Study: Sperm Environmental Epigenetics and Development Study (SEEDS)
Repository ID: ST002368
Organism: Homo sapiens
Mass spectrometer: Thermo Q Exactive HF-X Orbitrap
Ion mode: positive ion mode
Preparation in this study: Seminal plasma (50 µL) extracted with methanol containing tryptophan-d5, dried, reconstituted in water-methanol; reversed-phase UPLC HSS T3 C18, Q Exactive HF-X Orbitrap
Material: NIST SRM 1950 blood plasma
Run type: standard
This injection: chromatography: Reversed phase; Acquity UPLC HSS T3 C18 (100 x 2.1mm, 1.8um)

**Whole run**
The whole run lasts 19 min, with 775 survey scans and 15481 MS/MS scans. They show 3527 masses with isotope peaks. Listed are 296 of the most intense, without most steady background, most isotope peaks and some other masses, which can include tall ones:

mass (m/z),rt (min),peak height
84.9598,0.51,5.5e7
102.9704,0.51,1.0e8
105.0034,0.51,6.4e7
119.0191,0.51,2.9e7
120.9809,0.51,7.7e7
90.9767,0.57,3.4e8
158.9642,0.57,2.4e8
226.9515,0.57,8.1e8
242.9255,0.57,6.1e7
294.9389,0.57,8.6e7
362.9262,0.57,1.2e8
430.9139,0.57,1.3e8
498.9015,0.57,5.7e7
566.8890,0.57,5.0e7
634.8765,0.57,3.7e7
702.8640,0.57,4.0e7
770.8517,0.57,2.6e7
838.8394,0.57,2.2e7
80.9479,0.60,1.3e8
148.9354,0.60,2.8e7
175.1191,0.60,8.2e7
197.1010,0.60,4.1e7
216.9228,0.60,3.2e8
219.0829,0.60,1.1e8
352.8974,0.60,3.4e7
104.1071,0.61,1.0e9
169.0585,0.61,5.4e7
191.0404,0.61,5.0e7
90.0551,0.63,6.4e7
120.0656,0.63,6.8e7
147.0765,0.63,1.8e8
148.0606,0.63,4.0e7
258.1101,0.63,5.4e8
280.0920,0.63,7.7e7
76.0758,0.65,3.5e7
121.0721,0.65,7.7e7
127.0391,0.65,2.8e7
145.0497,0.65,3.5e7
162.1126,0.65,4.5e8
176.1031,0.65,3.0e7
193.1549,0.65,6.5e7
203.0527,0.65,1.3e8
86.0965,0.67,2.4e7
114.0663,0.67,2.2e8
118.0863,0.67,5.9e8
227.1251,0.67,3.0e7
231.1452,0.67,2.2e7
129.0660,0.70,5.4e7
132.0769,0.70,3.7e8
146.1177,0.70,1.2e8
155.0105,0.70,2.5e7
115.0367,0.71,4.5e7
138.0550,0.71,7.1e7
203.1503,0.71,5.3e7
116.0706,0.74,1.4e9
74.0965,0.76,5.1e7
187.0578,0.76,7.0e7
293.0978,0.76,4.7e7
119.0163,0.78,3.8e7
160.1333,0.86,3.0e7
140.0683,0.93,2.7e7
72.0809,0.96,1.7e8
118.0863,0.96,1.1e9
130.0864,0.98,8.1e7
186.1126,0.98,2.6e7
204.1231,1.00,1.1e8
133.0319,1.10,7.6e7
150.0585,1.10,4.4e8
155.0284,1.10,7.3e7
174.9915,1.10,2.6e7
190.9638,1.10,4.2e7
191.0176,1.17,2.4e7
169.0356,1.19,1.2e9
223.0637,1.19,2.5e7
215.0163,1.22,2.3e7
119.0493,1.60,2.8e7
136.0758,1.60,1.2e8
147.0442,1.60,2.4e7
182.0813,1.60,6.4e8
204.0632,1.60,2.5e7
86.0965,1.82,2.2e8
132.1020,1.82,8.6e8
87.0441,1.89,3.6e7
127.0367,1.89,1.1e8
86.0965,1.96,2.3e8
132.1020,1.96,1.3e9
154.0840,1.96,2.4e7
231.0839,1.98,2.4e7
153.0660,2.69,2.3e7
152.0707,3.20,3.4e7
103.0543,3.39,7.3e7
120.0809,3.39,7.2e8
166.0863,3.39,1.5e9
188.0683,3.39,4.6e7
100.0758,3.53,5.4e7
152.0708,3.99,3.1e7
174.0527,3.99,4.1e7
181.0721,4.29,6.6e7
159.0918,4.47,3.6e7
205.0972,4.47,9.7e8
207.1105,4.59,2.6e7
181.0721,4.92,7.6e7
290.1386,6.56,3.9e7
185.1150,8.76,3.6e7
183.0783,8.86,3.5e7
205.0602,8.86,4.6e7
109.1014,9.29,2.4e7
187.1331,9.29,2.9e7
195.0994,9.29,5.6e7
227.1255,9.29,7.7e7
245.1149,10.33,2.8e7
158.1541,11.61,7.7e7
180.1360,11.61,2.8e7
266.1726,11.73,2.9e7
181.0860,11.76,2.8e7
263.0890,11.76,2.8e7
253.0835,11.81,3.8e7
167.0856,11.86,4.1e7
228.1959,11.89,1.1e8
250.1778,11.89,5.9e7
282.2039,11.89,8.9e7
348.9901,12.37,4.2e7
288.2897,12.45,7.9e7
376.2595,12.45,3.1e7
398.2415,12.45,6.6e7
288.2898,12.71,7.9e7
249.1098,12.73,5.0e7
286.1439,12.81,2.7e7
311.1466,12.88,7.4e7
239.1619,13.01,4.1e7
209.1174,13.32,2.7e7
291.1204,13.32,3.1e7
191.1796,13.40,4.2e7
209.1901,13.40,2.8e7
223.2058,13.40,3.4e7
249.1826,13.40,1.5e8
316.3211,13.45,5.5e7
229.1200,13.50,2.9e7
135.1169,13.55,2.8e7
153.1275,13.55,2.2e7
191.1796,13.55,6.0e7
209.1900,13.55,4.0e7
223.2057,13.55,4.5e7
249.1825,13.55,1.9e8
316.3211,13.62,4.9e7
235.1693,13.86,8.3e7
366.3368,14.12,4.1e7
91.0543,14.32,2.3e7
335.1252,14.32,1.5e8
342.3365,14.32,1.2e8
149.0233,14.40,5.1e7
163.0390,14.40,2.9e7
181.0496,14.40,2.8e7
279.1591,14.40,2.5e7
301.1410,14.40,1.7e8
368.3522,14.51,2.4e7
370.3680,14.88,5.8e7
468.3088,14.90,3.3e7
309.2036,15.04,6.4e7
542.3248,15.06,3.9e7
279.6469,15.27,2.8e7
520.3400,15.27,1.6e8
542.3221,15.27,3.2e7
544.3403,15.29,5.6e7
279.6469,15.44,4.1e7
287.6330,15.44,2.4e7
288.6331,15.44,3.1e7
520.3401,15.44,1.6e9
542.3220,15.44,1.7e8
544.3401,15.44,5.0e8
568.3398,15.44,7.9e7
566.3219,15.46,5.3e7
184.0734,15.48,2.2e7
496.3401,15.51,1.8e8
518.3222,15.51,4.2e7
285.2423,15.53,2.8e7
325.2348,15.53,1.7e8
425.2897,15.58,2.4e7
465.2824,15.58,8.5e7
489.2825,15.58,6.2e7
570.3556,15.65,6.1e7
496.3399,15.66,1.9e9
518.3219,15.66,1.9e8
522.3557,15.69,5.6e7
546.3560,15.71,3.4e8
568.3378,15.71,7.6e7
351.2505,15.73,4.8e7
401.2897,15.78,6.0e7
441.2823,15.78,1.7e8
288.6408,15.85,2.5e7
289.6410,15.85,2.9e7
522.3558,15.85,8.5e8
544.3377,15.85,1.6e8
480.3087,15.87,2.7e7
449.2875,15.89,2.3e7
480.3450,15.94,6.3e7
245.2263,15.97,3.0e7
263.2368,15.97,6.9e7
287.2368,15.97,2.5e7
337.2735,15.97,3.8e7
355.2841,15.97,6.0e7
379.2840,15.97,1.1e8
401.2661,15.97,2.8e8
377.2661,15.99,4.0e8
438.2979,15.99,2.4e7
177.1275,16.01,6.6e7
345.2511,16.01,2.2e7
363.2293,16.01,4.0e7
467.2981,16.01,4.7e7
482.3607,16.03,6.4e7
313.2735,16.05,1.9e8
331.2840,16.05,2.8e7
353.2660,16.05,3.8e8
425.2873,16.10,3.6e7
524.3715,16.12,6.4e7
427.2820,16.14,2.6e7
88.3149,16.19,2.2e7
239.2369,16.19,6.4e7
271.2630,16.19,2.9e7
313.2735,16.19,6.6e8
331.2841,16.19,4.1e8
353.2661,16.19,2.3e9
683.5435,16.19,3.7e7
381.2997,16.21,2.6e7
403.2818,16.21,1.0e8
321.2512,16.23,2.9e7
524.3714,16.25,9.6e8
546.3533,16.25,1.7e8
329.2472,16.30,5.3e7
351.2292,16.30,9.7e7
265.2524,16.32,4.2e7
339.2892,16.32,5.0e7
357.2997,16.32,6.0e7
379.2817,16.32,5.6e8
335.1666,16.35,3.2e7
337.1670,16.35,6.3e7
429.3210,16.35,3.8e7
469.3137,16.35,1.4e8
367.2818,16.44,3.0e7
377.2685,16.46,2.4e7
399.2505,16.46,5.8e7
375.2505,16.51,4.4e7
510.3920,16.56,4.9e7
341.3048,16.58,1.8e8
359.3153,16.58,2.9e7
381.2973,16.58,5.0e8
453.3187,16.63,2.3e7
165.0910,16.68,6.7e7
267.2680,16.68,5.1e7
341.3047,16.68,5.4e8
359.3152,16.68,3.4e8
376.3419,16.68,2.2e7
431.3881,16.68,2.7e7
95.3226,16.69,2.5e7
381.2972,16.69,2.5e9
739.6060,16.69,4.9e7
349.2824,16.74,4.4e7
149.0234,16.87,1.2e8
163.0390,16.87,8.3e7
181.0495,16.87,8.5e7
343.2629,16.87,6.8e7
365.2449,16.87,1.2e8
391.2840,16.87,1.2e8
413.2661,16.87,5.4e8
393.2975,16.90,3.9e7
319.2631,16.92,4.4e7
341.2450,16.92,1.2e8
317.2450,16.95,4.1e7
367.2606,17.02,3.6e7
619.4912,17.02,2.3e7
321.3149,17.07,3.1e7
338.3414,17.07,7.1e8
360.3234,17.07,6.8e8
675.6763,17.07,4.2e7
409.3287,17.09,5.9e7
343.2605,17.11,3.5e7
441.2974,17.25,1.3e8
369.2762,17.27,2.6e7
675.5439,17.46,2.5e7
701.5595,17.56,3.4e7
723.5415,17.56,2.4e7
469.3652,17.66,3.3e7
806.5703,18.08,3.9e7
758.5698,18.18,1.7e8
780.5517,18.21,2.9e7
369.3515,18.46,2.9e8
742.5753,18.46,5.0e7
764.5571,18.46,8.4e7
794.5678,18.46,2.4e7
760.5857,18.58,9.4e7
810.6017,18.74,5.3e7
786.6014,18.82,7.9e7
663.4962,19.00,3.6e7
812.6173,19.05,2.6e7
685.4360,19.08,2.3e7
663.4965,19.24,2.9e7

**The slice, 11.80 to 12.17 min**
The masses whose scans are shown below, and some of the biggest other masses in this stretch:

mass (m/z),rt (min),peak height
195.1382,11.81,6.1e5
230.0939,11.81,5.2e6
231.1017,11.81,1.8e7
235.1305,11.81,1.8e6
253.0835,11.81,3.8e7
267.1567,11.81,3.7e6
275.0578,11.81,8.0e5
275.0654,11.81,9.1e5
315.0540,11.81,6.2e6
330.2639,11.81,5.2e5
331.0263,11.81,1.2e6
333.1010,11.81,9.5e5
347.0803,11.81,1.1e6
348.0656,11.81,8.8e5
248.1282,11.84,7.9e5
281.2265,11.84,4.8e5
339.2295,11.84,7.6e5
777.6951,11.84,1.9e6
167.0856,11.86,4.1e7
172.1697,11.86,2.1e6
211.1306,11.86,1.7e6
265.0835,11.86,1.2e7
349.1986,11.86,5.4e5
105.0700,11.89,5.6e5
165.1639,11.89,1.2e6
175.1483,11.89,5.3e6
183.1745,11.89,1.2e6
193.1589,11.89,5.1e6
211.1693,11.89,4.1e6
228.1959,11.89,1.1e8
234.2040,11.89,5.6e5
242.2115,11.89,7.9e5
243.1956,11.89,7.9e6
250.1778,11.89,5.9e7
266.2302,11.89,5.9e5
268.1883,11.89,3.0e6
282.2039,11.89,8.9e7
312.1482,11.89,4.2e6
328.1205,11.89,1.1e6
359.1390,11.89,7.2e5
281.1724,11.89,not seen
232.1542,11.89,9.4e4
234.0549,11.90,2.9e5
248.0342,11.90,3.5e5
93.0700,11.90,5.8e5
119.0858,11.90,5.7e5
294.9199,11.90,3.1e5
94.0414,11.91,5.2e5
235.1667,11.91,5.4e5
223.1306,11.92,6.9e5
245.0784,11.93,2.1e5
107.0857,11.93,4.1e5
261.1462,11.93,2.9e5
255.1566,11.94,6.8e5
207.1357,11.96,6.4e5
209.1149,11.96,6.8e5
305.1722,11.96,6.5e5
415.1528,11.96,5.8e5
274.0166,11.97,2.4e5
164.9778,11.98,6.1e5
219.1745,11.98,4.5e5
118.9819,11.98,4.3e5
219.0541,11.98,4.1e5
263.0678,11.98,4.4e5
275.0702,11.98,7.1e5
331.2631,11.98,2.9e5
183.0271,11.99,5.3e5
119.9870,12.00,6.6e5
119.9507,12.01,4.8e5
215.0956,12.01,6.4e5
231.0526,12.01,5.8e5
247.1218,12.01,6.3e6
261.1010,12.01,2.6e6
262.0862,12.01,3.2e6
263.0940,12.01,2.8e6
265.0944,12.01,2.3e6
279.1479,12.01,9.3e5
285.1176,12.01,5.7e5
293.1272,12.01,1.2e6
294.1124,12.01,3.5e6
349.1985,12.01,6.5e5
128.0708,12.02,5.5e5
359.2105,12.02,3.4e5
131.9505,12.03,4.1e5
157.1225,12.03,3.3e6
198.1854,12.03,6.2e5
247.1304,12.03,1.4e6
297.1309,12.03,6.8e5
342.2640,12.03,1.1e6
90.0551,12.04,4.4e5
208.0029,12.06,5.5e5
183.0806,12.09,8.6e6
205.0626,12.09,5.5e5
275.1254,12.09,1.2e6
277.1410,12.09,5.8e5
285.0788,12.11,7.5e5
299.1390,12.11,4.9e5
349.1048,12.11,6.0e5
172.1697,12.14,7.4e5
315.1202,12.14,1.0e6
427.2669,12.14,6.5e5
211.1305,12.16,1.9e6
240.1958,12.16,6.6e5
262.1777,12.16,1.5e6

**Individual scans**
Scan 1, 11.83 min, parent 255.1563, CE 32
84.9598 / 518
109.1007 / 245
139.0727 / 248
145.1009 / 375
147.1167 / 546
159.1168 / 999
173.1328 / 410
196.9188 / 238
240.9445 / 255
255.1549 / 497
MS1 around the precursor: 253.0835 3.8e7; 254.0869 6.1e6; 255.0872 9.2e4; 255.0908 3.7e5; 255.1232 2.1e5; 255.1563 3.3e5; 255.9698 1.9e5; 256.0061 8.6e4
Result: No annotation. The spectrum may be mixed.

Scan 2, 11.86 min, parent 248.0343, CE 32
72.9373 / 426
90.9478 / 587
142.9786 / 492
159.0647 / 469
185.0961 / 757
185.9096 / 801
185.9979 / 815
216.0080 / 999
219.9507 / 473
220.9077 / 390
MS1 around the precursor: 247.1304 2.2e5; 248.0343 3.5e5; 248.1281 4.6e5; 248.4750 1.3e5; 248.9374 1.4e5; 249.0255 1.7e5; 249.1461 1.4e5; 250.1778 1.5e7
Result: Likely inorganic or metal-containing ion. The spectrum may be mixed.

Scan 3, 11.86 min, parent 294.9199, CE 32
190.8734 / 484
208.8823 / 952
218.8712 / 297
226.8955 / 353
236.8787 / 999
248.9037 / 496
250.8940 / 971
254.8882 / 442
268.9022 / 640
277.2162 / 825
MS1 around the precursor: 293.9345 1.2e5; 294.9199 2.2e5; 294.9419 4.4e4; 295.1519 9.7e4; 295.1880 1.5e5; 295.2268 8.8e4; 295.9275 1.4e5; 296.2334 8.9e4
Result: Likely inorganic or metal-containing ion. A better scan would help confirm this. The spectrum may be mixed.

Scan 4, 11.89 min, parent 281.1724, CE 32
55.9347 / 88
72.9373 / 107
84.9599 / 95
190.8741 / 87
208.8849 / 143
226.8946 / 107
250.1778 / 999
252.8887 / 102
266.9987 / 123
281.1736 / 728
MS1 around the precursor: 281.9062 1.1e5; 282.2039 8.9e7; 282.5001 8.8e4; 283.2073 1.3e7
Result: Ion formula probably C14H26NaO4+. A better scan would help confirm this. Some main peaks are unassigned, so the spectrum may be mixed.

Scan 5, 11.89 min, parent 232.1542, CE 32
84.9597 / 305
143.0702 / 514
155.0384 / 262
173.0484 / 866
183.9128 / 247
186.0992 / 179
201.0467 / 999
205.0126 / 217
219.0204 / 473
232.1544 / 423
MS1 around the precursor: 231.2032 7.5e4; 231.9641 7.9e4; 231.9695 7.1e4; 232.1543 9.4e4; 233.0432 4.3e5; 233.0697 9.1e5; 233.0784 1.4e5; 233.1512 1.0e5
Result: Small ions: 143.0702 C7H11O3+. The spectrum may be mixed.

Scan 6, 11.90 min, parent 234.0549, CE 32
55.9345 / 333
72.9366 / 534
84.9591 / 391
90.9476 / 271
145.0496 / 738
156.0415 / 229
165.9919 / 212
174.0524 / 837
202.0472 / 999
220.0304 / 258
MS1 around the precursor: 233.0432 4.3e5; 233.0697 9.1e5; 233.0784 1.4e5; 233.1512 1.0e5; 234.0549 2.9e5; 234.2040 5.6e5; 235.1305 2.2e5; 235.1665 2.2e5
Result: Small ions: 145.0496 C6H9O4+. The spectrum may be mixed.

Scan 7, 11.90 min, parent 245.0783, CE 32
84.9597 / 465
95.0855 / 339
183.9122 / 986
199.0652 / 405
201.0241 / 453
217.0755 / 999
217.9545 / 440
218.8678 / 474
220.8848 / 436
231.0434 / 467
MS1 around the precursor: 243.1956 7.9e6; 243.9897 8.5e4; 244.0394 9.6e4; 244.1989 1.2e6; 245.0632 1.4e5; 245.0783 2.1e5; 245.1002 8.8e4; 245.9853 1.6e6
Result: The ion is C12H14NaO4+. This ion alone may not settle the call. Some main peaks are unassigned, so the spectrum may be mixed. The spectrum may be mixed.

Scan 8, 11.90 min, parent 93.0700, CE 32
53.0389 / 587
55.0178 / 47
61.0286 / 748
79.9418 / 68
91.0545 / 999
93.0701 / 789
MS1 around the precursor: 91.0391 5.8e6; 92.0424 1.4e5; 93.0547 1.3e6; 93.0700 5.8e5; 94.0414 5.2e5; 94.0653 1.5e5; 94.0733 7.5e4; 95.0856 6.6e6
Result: Ion formula probably C7H9+. The spectrum may be mixed.

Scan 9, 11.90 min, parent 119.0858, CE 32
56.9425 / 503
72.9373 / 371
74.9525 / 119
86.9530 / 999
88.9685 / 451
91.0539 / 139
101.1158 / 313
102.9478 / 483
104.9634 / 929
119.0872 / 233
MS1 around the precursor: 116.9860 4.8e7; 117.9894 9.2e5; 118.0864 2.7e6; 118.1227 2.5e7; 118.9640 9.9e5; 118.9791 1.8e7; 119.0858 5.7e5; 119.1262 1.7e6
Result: Ion formula probably C9H11+. Possibly formed in the source. Some main peaks are unassigned, so the spectrum may be mixed. The spectrum may be mixed.

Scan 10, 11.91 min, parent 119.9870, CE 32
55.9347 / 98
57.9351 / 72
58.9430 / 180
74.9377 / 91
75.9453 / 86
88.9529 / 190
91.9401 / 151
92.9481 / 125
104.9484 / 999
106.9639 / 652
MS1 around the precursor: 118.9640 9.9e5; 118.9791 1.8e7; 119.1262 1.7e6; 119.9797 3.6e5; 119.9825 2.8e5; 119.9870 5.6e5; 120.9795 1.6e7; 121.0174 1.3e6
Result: Likely inorganic or metal-containing ion. The spectrum may be mixed.

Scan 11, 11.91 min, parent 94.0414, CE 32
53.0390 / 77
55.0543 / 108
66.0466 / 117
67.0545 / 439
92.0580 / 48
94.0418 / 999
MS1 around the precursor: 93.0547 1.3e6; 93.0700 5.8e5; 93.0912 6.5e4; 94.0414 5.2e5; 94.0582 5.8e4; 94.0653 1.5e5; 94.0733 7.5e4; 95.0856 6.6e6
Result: Neutral losses: CO to 66.0466. Small ions: 53.0390 C4H5+.

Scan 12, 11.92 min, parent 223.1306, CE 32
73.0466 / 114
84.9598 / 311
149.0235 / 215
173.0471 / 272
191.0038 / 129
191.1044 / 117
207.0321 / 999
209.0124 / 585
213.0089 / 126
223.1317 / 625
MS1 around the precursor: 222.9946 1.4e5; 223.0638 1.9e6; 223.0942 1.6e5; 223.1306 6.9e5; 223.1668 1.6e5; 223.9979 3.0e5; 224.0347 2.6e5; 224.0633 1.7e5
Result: Likely siloxane background ion. The spectrum may be mixed.

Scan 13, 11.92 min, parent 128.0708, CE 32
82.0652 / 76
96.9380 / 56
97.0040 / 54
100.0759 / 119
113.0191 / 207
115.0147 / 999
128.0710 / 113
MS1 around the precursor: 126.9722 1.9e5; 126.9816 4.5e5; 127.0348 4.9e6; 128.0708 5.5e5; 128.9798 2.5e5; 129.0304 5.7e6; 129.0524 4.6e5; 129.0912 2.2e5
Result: The ion is C6H10NO2+. A better scan would help confirm this. Some main peaks are unassigned, so the spectrum may be mixed. The spectrum may be mixed.

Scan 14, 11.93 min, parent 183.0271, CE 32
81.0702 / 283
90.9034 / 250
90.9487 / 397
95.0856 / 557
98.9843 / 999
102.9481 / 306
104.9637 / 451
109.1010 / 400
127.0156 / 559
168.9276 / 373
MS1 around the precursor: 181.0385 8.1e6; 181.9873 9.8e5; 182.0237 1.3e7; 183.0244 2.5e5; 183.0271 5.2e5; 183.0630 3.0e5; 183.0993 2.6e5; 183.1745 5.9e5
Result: Likely inorganic or metal-containing ion. The spectrum may be mixed.

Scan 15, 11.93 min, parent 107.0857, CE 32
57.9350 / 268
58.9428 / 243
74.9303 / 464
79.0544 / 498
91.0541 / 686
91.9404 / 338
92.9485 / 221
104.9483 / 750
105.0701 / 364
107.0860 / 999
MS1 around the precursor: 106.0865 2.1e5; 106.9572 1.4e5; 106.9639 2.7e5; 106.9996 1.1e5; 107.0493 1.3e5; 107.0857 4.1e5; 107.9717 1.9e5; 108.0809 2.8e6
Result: The ion is C8H11+. The spectrum may be mixed.

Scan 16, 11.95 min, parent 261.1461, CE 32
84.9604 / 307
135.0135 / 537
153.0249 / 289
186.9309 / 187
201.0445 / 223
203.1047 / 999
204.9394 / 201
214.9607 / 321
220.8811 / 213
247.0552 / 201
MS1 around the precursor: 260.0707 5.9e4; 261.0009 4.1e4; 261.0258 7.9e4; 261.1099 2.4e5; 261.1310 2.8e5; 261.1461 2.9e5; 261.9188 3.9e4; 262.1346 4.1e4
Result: Ion formula probably C14H22NaO3+. This ion alone may not settle the call. The spectrum may be mixed.

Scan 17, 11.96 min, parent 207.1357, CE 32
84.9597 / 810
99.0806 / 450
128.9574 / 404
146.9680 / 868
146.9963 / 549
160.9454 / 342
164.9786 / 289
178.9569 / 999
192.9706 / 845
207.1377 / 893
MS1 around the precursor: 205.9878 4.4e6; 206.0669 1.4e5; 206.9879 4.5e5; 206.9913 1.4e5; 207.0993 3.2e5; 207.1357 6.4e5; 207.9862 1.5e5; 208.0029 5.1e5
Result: Small ions: 99.0806 C6H11O+. The spectrum may be mixed.

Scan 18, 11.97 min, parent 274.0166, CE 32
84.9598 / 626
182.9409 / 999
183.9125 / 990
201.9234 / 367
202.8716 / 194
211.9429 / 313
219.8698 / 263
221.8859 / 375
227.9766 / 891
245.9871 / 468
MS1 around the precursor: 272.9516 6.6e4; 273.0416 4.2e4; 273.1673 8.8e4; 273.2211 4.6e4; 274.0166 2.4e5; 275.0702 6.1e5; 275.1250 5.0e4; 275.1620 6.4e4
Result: Likely inorganic or metal-containing ion.

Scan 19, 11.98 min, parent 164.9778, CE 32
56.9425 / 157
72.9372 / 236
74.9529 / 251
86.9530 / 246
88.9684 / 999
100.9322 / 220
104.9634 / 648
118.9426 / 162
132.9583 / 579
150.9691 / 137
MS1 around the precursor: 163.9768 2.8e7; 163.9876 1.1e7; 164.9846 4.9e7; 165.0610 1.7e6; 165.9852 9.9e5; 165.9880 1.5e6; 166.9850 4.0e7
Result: Likely inorganic or metal-containing ion. The spectrum may be mixed.

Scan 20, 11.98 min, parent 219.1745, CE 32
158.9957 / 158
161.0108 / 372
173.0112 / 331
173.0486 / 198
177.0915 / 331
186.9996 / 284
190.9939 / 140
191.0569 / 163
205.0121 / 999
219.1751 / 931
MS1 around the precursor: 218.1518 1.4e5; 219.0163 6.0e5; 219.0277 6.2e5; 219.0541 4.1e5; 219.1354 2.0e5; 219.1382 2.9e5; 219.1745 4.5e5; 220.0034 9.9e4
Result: Ion formula probably C15H23O+. This spectrum alone may not be enough to confirm it. Some main peaks are unassigned, so the spectrum may be mixed. The spectrum may be mixed.

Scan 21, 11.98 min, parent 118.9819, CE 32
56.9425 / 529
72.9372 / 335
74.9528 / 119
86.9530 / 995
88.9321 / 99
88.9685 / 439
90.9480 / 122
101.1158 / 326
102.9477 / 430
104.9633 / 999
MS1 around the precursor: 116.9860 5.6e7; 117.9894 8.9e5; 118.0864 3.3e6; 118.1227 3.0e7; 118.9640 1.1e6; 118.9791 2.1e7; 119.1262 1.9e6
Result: Likely inorganic or metal-containing ion.

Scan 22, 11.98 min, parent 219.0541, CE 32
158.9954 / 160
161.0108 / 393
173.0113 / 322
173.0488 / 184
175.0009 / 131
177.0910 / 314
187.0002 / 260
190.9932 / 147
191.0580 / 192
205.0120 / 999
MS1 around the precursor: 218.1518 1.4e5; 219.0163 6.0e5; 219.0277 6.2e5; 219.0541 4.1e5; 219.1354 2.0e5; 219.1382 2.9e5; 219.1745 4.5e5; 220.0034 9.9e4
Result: Neutral losses: C2H6O to 173.0113. The spectrum may be mixed.

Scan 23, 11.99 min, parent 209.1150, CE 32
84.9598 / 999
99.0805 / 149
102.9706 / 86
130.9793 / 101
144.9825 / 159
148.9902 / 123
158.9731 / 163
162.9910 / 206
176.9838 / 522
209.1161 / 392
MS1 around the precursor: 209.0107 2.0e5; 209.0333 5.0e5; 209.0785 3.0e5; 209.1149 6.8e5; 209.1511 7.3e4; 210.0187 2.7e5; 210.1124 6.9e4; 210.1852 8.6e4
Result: Ion formula probably C10H18NaO3+. This spectrum alone may not be enough to confirm it. Some main peaks are unassigned, so the spectrum may be mixed. The spectrum may be mixed.

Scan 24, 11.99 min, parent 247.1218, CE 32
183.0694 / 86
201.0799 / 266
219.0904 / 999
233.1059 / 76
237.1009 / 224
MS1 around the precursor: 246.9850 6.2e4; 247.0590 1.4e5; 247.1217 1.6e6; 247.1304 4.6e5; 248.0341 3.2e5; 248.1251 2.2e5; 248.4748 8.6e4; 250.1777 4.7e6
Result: Neutral losses: C2H4 to 219.0904, C2H6O to 201.0799.

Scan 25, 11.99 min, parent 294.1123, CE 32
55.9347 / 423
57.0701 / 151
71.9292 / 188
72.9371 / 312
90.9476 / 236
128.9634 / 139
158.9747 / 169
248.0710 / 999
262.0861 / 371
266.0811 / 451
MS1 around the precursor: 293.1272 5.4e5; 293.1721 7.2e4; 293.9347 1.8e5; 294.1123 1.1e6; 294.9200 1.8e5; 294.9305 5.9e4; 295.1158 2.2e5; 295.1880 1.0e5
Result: Likely iron adduct ion: FeC11H26O5+.

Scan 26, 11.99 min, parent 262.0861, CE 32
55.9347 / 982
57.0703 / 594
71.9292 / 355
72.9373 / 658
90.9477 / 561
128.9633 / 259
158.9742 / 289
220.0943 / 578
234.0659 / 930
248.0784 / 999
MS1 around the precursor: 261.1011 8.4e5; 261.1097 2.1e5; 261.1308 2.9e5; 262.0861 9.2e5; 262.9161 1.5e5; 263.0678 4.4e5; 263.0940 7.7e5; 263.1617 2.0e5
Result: Likely iron adduct ion: FeC10H22O4+.

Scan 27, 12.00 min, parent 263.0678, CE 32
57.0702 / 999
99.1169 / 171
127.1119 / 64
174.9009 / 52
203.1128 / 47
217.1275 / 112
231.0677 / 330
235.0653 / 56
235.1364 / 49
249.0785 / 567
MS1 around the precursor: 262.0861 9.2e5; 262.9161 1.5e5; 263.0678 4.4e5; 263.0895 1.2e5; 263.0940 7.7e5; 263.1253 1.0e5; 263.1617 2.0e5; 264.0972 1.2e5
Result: Small ions: 127.1119 C8H15O+, 99.1169 C7H15+, 57.0702 C4H9+. The spectrum may be mixed.

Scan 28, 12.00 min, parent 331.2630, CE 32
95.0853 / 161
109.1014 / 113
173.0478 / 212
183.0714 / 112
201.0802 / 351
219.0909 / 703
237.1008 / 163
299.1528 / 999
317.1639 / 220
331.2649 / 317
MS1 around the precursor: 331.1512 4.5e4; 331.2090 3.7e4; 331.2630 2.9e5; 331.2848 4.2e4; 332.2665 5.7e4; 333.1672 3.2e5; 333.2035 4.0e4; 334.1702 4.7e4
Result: Small ions: 109.1014 C8H13+, 95.0853 C7H11+.

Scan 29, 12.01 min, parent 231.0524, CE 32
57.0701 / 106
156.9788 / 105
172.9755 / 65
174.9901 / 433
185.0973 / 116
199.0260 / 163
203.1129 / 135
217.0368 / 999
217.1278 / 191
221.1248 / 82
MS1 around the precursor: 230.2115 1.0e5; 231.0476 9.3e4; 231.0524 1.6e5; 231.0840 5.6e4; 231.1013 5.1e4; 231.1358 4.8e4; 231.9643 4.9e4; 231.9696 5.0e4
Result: Neutral losses: C4H8 to 174.9901. Small ions: 57.0701 C4H9+. The spectrum may be mixed.

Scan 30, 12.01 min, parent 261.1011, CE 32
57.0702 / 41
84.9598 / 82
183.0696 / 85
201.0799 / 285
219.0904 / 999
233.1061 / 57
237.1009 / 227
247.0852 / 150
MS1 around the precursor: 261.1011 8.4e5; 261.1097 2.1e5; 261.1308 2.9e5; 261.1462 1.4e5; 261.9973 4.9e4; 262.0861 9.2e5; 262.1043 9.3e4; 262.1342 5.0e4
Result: Neutral losses: C2H2O to 219.0904, C2H4O2 to 201.0799.

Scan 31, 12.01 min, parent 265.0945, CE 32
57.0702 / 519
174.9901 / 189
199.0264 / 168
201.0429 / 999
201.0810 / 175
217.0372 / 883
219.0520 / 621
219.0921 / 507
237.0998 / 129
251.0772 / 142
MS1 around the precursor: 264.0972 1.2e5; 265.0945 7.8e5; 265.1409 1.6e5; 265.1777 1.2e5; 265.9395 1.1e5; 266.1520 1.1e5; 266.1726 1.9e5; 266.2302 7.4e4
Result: Neutral losses: CO to 237.0998, C2H6O to 219.0520. Small ions: 57.0702 C4H9+.

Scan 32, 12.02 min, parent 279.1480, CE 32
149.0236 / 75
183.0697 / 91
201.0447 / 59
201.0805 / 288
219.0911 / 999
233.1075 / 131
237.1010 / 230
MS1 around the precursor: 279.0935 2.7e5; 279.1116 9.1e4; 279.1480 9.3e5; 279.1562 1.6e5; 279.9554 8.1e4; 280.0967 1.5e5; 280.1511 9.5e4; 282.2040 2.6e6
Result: Candidate ion formulas, none certain: C10H23N4O3S+ 0.09. Neutral losses: C3H6 to 237.1010.

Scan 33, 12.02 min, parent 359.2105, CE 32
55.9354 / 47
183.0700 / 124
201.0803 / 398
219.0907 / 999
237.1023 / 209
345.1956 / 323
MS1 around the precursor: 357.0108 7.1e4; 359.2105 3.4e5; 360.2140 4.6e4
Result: Candidate ion formulas, none certain: C16H31N4O3S+ 0.10.

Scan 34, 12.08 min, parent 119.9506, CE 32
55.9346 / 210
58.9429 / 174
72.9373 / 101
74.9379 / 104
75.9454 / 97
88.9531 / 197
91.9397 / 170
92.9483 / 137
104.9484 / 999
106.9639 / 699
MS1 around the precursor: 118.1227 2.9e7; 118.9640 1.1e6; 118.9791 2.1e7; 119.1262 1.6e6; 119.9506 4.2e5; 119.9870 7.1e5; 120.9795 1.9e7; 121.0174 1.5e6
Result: Likely inorganic or metal-containing ion. The spectrum may be mixed.

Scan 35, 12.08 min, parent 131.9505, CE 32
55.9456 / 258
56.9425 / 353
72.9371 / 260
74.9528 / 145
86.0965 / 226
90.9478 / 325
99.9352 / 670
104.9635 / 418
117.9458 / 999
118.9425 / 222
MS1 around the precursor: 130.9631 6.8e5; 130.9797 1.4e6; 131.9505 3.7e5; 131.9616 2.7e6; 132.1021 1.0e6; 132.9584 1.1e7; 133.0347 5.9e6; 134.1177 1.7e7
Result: Likely inorganic or metal-containing ion. The spectrum may be mixed.

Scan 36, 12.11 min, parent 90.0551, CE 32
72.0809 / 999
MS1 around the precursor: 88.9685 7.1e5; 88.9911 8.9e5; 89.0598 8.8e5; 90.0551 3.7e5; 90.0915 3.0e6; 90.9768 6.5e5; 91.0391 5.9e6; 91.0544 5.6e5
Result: The ion is C3H8NO2+. Some main peaks are unassigned, so the spectrum may be mixed. The spectrum may be mixed.

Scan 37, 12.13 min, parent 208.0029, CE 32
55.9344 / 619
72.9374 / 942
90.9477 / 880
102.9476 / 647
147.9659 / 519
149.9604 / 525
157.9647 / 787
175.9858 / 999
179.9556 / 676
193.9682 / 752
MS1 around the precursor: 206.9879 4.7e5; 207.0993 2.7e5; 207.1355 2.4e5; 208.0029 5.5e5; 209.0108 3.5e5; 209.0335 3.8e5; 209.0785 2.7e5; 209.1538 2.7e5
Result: Likely inorganic or metal-containing ion.

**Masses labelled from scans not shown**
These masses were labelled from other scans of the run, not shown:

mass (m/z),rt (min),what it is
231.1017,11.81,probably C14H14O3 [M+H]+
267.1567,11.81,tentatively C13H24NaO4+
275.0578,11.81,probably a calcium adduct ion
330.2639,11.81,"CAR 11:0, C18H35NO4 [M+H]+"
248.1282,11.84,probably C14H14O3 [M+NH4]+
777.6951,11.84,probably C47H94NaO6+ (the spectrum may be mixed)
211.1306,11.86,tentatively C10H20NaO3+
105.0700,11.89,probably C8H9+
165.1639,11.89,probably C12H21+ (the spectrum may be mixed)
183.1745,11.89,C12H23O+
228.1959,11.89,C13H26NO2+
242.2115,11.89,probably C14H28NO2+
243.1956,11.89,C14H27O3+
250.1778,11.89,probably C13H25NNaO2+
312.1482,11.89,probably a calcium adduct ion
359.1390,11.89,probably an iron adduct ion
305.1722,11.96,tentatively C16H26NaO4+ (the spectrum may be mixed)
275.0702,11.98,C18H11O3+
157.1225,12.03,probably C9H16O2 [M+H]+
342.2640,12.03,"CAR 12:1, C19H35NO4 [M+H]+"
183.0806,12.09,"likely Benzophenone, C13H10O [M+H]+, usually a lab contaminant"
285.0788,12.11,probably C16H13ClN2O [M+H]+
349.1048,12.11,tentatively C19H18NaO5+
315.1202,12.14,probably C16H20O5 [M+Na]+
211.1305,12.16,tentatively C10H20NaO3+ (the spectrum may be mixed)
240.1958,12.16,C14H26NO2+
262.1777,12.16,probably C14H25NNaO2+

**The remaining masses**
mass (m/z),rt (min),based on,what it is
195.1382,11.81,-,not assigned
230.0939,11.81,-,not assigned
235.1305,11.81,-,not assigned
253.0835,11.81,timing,probably [M+Na]+ of the molecule that gives 231.1017 (C14H14O3)
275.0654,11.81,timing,probably [M+2Na-H]+ of the molecule that gives 231.1017 (C14H14O3)
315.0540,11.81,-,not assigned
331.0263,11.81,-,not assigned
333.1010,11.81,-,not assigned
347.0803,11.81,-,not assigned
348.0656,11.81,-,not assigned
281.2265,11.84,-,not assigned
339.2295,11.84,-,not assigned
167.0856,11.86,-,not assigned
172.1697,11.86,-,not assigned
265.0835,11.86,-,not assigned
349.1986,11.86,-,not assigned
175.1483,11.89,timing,probably [M+H-2H2O]+ of the molecule that gives 228.1959 (C13H22O2)
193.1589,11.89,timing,probably [M+H-H2O]+ of the molecule that gives 228.1959 (C13H22O2)
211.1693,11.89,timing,probably [M+H]+ of the molecule that gives 228.1959 (C13H22O2)
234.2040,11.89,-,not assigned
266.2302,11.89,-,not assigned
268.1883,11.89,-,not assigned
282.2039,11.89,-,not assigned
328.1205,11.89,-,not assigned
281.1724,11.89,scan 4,"tentatively C14H26NaO4+ (the spectrum may be mixed) (not in the survey scan, so doubtful)"
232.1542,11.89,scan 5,not assigned
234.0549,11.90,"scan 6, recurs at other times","not assigned (perhaps background, or a peak's tail)"
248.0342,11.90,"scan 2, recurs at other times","probably an inorganic or metal-containing ion (perhaps background, or a peak's tail)"
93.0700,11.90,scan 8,tentatively C7H9+ (the spectrum may be mixed)
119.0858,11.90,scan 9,tentatively C9H11+ (the spectrum may be mixed)
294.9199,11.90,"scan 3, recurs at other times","probably an inorganic or metal-containing ion (perhaps background, or a peak's tail)"
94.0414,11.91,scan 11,not assigned
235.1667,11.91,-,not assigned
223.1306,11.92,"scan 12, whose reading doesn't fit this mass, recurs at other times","not assigned (perhaps background, or a peak's tail)"
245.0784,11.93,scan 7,probably C12H14NaO4+ (the spectrum may be mixed)
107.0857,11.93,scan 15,probably C8H11+ (the spectrum may be mixed)
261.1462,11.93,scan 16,tentatively C14H22NaO3+ (the spectrum may be mixed)
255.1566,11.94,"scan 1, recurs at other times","not assigned (perhaps background, or a peak's tail)"
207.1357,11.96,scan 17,not assigned
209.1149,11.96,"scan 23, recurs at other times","tentatively C10H18NaO3+ (the spectrum may be mixed) (perhaps background, or a peak's tail)"
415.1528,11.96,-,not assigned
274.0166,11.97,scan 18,probably an inorganic or metal-containing ion
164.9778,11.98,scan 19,probably an inorganic or metal-containing ion
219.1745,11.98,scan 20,tentatively C15H23O+ (the spectrum may be mixed)
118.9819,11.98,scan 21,probably an inorganic or metal-containing ion
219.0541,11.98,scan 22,not assigned
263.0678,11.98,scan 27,not assigned
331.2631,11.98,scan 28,not assigned
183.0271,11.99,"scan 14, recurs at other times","probably an inorganic or metal-containing ion (perhaps background, or a peak's tail)"
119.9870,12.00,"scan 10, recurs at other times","probably an inorganic or metal-containing ion (perhaps background, or a peak's tail)"
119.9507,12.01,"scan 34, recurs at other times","probably an inorganic or metal-containing ion (perhaps background, or a peak's tail)"
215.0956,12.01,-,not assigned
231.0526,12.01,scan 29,not assigned
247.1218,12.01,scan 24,not assigned
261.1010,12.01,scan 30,not assigned
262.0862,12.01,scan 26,probably an iron adduct ion
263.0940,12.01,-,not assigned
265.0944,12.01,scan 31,not assigned
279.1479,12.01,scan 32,not assigned
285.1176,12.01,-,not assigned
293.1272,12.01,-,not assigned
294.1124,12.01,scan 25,probably an iron adduct ion
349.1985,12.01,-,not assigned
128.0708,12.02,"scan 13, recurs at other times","probably C6H10NO2+ (the spectrum may be mixed) (perhaps background, or a peak's tail)"
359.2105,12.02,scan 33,not assigned
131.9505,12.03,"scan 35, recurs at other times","probably an inorganic or metal-containing ion (perhaps background, or a peak's tail)"
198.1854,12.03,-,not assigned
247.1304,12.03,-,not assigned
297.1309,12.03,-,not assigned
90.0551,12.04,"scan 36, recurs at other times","probably C3H8NO2+ (the spectrum may be mixed) (perhaps background, or a peak's tail)"
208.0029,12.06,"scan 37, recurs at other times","probably an inorganic or metal-containing ion (perhaps background, or a peak's tail)"
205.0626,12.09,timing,"probably [M+Na]+ of the molecule that gives 183.0806 (likely Benzophenone), usually a lab contaminant"
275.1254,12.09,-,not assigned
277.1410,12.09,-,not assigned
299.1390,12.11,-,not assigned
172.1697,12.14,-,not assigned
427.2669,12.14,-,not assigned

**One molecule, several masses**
- At 11.81 min, 3 masses probably come from one molecule, C14H14O3: 231.1017 [M+H]+, 253.0835 [M+Na]+ and 275.0654 [M+2Na-H]+.
- At 11.89 min, 4 masses probably come from one molecule, C13H22O2: 228.1959 [M+NH4]+, 211.1693 [M+H]+, 193.1589 [M+H-H2O]+ and 175.1483 [M+H-2H2O]+.
- At 12.09 min, 2 masses probably come from one molecule, likely Benzophenone (C13H10O), usually a lab contaminant: 183.0806 [M+H]+ and 205.0626 [M+Na]+.